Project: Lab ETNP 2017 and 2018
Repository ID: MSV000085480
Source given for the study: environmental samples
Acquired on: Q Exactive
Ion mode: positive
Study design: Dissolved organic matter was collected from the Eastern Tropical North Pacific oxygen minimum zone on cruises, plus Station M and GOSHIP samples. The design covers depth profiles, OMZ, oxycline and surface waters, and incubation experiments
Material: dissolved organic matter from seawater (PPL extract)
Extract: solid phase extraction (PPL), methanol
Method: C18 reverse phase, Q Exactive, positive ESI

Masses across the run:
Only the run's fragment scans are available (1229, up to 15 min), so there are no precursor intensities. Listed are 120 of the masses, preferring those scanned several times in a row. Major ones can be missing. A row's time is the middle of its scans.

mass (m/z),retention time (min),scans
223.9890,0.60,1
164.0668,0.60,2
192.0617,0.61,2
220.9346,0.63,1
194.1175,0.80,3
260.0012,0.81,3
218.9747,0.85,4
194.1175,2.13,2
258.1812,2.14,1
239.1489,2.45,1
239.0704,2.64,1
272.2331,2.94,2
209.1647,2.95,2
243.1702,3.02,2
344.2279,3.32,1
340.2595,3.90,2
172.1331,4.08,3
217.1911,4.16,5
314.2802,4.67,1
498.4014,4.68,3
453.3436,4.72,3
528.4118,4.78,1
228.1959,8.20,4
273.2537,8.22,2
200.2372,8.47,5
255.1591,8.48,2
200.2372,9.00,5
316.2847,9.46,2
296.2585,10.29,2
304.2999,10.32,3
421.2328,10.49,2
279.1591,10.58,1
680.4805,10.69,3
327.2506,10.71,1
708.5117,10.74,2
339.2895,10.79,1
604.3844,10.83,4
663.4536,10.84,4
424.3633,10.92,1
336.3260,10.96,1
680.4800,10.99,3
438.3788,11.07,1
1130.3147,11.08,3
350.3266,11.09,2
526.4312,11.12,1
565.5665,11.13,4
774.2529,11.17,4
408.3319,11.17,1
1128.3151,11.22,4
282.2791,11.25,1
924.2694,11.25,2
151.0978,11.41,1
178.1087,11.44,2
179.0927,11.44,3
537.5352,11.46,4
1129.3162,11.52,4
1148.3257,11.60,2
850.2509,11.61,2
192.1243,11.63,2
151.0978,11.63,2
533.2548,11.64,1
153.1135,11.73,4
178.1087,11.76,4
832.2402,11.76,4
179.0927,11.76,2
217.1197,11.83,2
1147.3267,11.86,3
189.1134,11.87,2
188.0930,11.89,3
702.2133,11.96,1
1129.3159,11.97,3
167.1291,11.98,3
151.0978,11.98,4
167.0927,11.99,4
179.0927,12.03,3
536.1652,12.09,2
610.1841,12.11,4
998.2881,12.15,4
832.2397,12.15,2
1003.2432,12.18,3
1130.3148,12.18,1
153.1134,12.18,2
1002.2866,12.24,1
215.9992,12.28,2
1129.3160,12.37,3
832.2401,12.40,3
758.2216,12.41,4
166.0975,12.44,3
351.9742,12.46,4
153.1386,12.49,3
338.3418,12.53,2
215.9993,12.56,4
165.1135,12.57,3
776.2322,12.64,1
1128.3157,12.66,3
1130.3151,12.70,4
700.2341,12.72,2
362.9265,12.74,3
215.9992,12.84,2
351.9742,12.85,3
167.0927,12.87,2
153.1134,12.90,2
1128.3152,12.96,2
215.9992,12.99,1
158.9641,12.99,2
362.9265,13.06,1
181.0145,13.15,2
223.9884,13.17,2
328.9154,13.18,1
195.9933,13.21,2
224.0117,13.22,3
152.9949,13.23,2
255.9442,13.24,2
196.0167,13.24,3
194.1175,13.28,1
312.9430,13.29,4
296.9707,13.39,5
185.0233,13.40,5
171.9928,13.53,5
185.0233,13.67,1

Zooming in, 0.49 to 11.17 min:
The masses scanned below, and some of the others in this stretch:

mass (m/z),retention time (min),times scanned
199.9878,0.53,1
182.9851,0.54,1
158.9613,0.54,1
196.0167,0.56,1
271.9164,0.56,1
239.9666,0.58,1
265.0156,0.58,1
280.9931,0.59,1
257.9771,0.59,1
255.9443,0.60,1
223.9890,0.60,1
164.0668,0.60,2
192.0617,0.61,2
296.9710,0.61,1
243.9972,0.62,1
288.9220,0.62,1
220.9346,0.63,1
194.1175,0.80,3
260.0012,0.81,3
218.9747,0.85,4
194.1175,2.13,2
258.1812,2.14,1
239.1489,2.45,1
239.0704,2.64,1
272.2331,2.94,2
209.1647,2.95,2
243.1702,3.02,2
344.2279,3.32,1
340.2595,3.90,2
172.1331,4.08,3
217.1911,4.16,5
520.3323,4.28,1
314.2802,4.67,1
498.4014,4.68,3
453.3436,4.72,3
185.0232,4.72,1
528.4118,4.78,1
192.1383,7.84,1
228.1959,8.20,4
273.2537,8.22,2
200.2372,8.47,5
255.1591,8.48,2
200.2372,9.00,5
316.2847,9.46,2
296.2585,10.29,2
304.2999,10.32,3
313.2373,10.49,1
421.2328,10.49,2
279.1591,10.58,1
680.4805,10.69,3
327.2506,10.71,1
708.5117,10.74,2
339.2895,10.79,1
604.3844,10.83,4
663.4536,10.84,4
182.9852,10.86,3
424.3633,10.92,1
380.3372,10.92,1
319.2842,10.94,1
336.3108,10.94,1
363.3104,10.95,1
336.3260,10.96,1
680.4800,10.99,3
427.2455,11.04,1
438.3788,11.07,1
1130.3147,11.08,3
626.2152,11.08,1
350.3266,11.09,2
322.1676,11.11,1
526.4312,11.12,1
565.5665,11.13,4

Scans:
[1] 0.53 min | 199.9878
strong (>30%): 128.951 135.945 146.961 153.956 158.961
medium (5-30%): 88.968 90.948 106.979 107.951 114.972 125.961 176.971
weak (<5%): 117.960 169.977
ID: Reads as inorganic or metal-containing ion.

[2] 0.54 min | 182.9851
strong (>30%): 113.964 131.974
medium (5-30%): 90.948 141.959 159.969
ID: Reads as inorganic or metal-containing ion.

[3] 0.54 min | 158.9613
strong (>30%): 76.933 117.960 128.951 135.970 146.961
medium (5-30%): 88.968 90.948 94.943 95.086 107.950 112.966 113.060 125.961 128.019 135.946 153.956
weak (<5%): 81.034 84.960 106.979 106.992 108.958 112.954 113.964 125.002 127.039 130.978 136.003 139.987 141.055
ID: Reads as salt cluster ion.

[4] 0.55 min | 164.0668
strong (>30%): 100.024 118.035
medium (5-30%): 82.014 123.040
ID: Probably not a sample metabolite as such: magnesium adduct ion, MgC6H10N3O+.

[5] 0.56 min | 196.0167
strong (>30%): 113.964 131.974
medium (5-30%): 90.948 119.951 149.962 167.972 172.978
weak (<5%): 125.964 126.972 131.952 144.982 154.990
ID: Reads as inorganic or metal-containing ion.

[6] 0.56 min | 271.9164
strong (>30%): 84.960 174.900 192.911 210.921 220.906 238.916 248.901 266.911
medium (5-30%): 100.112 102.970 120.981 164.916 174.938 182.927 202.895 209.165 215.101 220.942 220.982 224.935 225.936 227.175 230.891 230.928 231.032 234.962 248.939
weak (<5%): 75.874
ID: Reads as inorganic or metal-containing ion.

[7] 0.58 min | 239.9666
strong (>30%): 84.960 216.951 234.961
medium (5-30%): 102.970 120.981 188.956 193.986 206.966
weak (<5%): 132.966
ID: Reads as inorganic or metal-containing ion.

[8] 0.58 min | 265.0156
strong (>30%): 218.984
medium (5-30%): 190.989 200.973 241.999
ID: Reads as metal adduct ion.

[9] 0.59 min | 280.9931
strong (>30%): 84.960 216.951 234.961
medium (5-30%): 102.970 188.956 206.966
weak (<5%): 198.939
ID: Reads as inorganic or metal-containing ion.

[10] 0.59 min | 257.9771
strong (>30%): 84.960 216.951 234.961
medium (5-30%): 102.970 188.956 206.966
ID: Reads as inorganic or metal-containing ion.

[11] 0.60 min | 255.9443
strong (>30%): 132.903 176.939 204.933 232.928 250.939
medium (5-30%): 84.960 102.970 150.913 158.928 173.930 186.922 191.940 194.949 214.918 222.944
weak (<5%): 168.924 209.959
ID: Reads as inorganic or metal-containing ion.

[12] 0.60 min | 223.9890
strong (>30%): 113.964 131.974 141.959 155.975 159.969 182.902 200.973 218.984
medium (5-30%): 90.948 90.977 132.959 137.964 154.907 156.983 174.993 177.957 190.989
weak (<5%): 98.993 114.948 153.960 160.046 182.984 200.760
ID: Reads as inorganic or metal-containing ion.

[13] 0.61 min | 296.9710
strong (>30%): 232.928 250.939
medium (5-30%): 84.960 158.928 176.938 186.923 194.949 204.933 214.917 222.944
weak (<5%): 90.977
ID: Reads as inorganic or metal-containing ion.

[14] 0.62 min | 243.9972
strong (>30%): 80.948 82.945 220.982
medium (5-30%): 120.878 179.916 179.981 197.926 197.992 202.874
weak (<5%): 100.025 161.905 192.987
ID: Reads as inorganic or metal-containing ion.

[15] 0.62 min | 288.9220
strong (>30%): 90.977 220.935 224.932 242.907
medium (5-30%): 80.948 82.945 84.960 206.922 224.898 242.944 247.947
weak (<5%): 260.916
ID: Reads as inorganic or metal-containing ion.

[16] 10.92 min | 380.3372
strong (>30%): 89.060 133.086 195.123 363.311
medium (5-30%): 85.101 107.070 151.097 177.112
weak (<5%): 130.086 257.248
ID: [M+NH4]+ of C20H42O5; probably 3,6,9,12-Tetraoxatetracosan-1-ol, CCCCCCCCCCCCOCCOCCOCCOCCO or a near isomer. Class: Organooxygen compounds.
Annotated peaks:
  85.101 C6H13+
  107.070 C4H11O3+
  151.097 C6H15O4+
  195.123 C8H19O5+
  363.311 C20H43O5+ (NH3 lost)

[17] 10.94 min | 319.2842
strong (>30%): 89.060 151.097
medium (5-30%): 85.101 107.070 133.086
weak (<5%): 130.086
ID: [M+H]+ of C18H38O4. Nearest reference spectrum Triethylene Glycol Monododecyl Ether, C(CCCC)CCCCCCCOCCOCCOCCO; the fit is partial, so an isomer is as likely. Branching and double-bond position are not determined by this spectrum.
Annotated peaks:
  85.101 C6H13+
  107.070 C4H11O3+
  151.097 C6H15O4+

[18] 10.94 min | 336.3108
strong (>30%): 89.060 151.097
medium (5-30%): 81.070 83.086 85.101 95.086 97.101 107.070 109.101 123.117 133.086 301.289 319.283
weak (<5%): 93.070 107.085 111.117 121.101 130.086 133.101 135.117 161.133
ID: Comes out with scan 17, and the two masses fit one molecule, C18H38O4, as [M+H]+ there and [M+NH4]+ here. Tentatively Triethylene Glycol Monododecyl Ether, CCCCCCCCCCCCOCCOCCOCCO or a related isomer (C18H38O4, [M+NH4]+). Class: Organooxygen compounds.
Annotated peaks:
  81.070 C6H9+
  83.086 C6H11+
  85.101 C6H13+
  95.086 C7H11+
  97.101 C7H13+
  107.070 C4H11O3+
  109.101 C8H13+
  111.117 C8H15+
  121.101 C9H13+
  123.117 C9H15+
  151.097 C6H15O4+

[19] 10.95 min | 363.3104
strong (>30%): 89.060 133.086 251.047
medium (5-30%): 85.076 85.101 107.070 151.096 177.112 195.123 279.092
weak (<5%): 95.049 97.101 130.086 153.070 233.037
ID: Appears at about the same time as scan 16, and the two masses fit one molecule, C20H42O5, as [M+NH4]+ there and [M+H]+ here. Tentatively 3,6,9,12-Tetraoxatetracosan-1-ol, CCCCCCCCCCCCOCCOCCOCCOCCO or a related isomer (C20H42O5, [M+H]+). Class: Organooxygen compounds.
Annotated peaks:
  85.101 C6H13+
  107.070 C4H11O3+
  151.096 C6H15O4+
  195.123 C8H19O5+

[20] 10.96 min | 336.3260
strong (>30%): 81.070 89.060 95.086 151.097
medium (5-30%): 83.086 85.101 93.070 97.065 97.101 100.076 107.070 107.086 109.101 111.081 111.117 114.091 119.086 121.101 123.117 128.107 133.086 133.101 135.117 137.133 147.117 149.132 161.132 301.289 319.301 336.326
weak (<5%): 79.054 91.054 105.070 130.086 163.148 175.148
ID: Tentative composition C22H42NO+.
Annotated peaks:
  81.070 C6H9+
  83.086 C6H11+
  85.101 C6H13+
  93.070 C7H9+
  95.086 C7H11+
  97.065 C6H9O+
  97.101 C7H13+
  100.076 C5H10NO+
  105.070 C8H9+
  107.086 C8H11+
  109.101 C8H13+
  111.081 C7H11O+
  111.117 C8H15+
  114.091 C6H12NO+
  119.086 C9H11+
  121.101 C9H13+
  123.117 C9H15+
  128.107 C7H14NO+
  133.101 C10H13+
  135.117 C10H15+
  137.133 C10H17+
  147.117 C11H15+
  149.132 C11H17+
  161.132 C12H17+
  175.148 C13H19+
  301.289 C22H37+ (H2O + NH3 lost)
  336.326 C22H42NO+ precursor

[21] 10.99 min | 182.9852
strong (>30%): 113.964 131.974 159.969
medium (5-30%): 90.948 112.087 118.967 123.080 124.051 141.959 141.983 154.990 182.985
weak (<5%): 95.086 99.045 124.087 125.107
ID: Reads as inorganic or metal-containing ion.

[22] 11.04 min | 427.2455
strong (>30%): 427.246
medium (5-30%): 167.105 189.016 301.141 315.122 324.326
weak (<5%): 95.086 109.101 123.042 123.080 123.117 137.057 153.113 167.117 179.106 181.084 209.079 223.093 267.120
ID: Likely formula C24H36O5 ([M+Na]+, ion C24H36NaO5+). Class: Benzene and substituted derivatives.
Annotated peaks:
  95.086 C7H11+
  109.101 C8H13+
  123.042 C5H8NaO2+
  123.080 C8H11O+
  123.117 C9H15+
  137.057 C6H10NaO2+
  167.105 C8H16NaO2+
  181.084 C8H14NaO3+
  189.016 C8H6NaO4+
  209.079 C9H14NaO4+
  223.093 C10H16NaO4+
  267.120 C12H20NaO5+
  301.141 C16H22NaO4+
  427.246 C24H36NaO5+ precursor

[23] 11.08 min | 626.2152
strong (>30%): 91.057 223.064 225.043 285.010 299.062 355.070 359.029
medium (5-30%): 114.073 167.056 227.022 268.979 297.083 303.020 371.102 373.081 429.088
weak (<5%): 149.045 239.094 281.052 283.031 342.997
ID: Reads as siloxane background ion.

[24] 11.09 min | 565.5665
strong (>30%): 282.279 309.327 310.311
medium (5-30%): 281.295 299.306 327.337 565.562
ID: [M+H]+ of C36H72N2O2; probably N-[2-(hexadecanoylamino)ethyl]octadecanamide, CCCCCCCCCCCCCCCCCC(=O)NCCNC(=O)CCCCCCCCCCCCCCC or a near isomer. Class: Fatty Acyls.
Annotated peaks:
  281.295 C18H37N2+
  282.279 C18H36NO+
  299.306 C18H39N2O+
  309.327 C20H41N2+
  310.311 C20H40NO+
  327.337 C20H43N2O+
  565.562 C36H73N2O2+ precursor

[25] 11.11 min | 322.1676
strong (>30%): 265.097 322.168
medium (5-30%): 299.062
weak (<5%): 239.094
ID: Formula candidates: C17H25ClN3O+, score 0.21.

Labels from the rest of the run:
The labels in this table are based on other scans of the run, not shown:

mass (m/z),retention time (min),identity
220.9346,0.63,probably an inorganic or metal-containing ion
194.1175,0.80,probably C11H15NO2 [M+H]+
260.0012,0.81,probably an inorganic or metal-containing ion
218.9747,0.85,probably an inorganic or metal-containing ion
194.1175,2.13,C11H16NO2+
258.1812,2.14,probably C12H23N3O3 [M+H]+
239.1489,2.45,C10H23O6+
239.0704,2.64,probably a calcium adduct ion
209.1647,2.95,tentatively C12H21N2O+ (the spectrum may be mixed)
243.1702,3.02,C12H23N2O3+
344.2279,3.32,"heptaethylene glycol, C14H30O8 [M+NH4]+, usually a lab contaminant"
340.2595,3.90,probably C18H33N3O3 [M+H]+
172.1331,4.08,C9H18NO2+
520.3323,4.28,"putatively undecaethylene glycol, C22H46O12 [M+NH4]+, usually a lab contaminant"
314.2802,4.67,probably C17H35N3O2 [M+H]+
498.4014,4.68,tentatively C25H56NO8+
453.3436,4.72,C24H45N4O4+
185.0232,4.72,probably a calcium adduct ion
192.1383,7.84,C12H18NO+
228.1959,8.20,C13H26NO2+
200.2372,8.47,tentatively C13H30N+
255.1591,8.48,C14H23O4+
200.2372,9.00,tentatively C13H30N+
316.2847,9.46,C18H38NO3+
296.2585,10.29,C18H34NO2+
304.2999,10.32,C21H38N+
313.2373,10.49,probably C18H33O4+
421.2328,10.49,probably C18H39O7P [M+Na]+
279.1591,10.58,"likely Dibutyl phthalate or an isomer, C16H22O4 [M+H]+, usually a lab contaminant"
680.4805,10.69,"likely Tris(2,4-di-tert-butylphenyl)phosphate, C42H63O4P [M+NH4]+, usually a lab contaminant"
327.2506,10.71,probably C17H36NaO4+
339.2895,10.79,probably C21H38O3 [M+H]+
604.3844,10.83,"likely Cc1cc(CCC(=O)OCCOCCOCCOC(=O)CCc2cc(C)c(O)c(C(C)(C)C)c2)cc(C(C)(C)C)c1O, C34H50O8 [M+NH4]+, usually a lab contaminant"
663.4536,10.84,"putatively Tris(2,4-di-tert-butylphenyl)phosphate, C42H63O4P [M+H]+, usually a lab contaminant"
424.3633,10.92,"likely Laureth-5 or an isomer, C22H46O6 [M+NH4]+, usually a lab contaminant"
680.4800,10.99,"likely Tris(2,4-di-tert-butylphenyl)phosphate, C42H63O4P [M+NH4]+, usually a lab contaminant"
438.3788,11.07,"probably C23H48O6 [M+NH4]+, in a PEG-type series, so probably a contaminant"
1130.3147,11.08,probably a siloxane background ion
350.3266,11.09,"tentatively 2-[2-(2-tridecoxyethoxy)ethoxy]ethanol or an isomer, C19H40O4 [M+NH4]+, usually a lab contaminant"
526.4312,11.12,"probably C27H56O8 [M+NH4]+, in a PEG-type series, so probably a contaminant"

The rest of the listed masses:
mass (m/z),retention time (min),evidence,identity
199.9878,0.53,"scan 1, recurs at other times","probably an inorganic or metal-containing ion (perhaps background, or a peak's tail)"
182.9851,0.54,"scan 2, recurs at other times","probably an inorganic or metal-containing ion (perhaps background, or a peak's tail)"
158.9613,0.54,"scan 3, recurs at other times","probably a salt cluster ion (perhaps background, or a peak's tail)"
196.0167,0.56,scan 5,probably an inorganic or metal-containing ion
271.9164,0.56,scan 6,probably an inorganic or metal-containing ion
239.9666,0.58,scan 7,probably an inorganic or metal-containing ion
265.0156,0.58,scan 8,probably a metal adduct ion
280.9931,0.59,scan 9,probably an inorganic or metal-containing ion
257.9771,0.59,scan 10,probably an inorganic or metal-containing ion
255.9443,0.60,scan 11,probably an inorganic or metal-containing ion
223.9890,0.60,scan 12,probably an inorganic or metal-containing ion
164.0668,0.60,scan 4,probably a magnesium adduct ion
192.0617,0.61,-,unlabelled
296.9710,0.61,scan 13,probably an inorganic or metal-containing ion
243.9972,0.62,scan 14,probably an inorganic or metal-containing ion
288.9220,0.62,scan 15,probably an inorganic or metal-containing ion
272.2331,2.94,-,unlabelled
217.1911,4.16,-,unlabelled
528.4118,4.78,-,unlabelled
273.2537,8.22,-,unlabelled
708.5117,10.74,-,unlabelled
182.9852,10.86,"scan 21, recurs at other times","probably an inorganic or metal-containing ion (perhaps background, or a peak's tail)"
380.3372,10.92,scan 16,"likely 3,6,9,12-Tetraoxatetracosan-1-ol or an isomer, C20H42O5 [M+NH4]+, usually a lab contaminant"
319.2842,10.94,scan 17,"tentatively Triethylene Glycol Monododecyl Ether or an isomer, C18H38O4 [M+H]+, usually a lab contaminant"
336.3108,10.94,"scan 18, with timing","probably [M+NH4]+ of the molecule that gives 319.2842 (tentatively Triethylene Glycol Monododecyl Ether or an isomer), usually a lab contaminant"
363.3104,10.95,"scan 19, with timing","probably [M+H]+ of the molecule that gives 380.3372 (likely 3,6,9,12-Tetraoxatetracosan-1-ol or an isomer), usually a lab contaminant"
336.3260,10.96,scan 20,tentatively C22H42NO+
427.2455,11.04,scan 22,probably C24H36O5 [M+Na]+
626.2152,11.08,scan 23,probably a siloxane background ion
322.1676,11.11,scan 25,unlabelled
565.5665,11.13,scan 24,"likely N-[2-(hexadecanoylamino)ethyl]octadecanamide or an isomer, C36H72N2O2 [M+H]+, usually a lab contaminant"

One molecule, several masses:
- At 10.92 min, 2 masses probably come from one molecule, likely 3,6,9,12-Tetraoxatetracosan-1-ol or an isomer (C20H42O5), usually a lab contaminant: 380.3372 [M+NH4]+ and 363.3104 [M+H]+.
- At 10.94 min, 2 masses probably come from one molecule, tentatively Triethylene Glycol Monododecyl Ether or an isomer (C18H38O4), usually a lab contaminant: 319.2842 [M+H]+ and 336.3108 [M+NH4]+.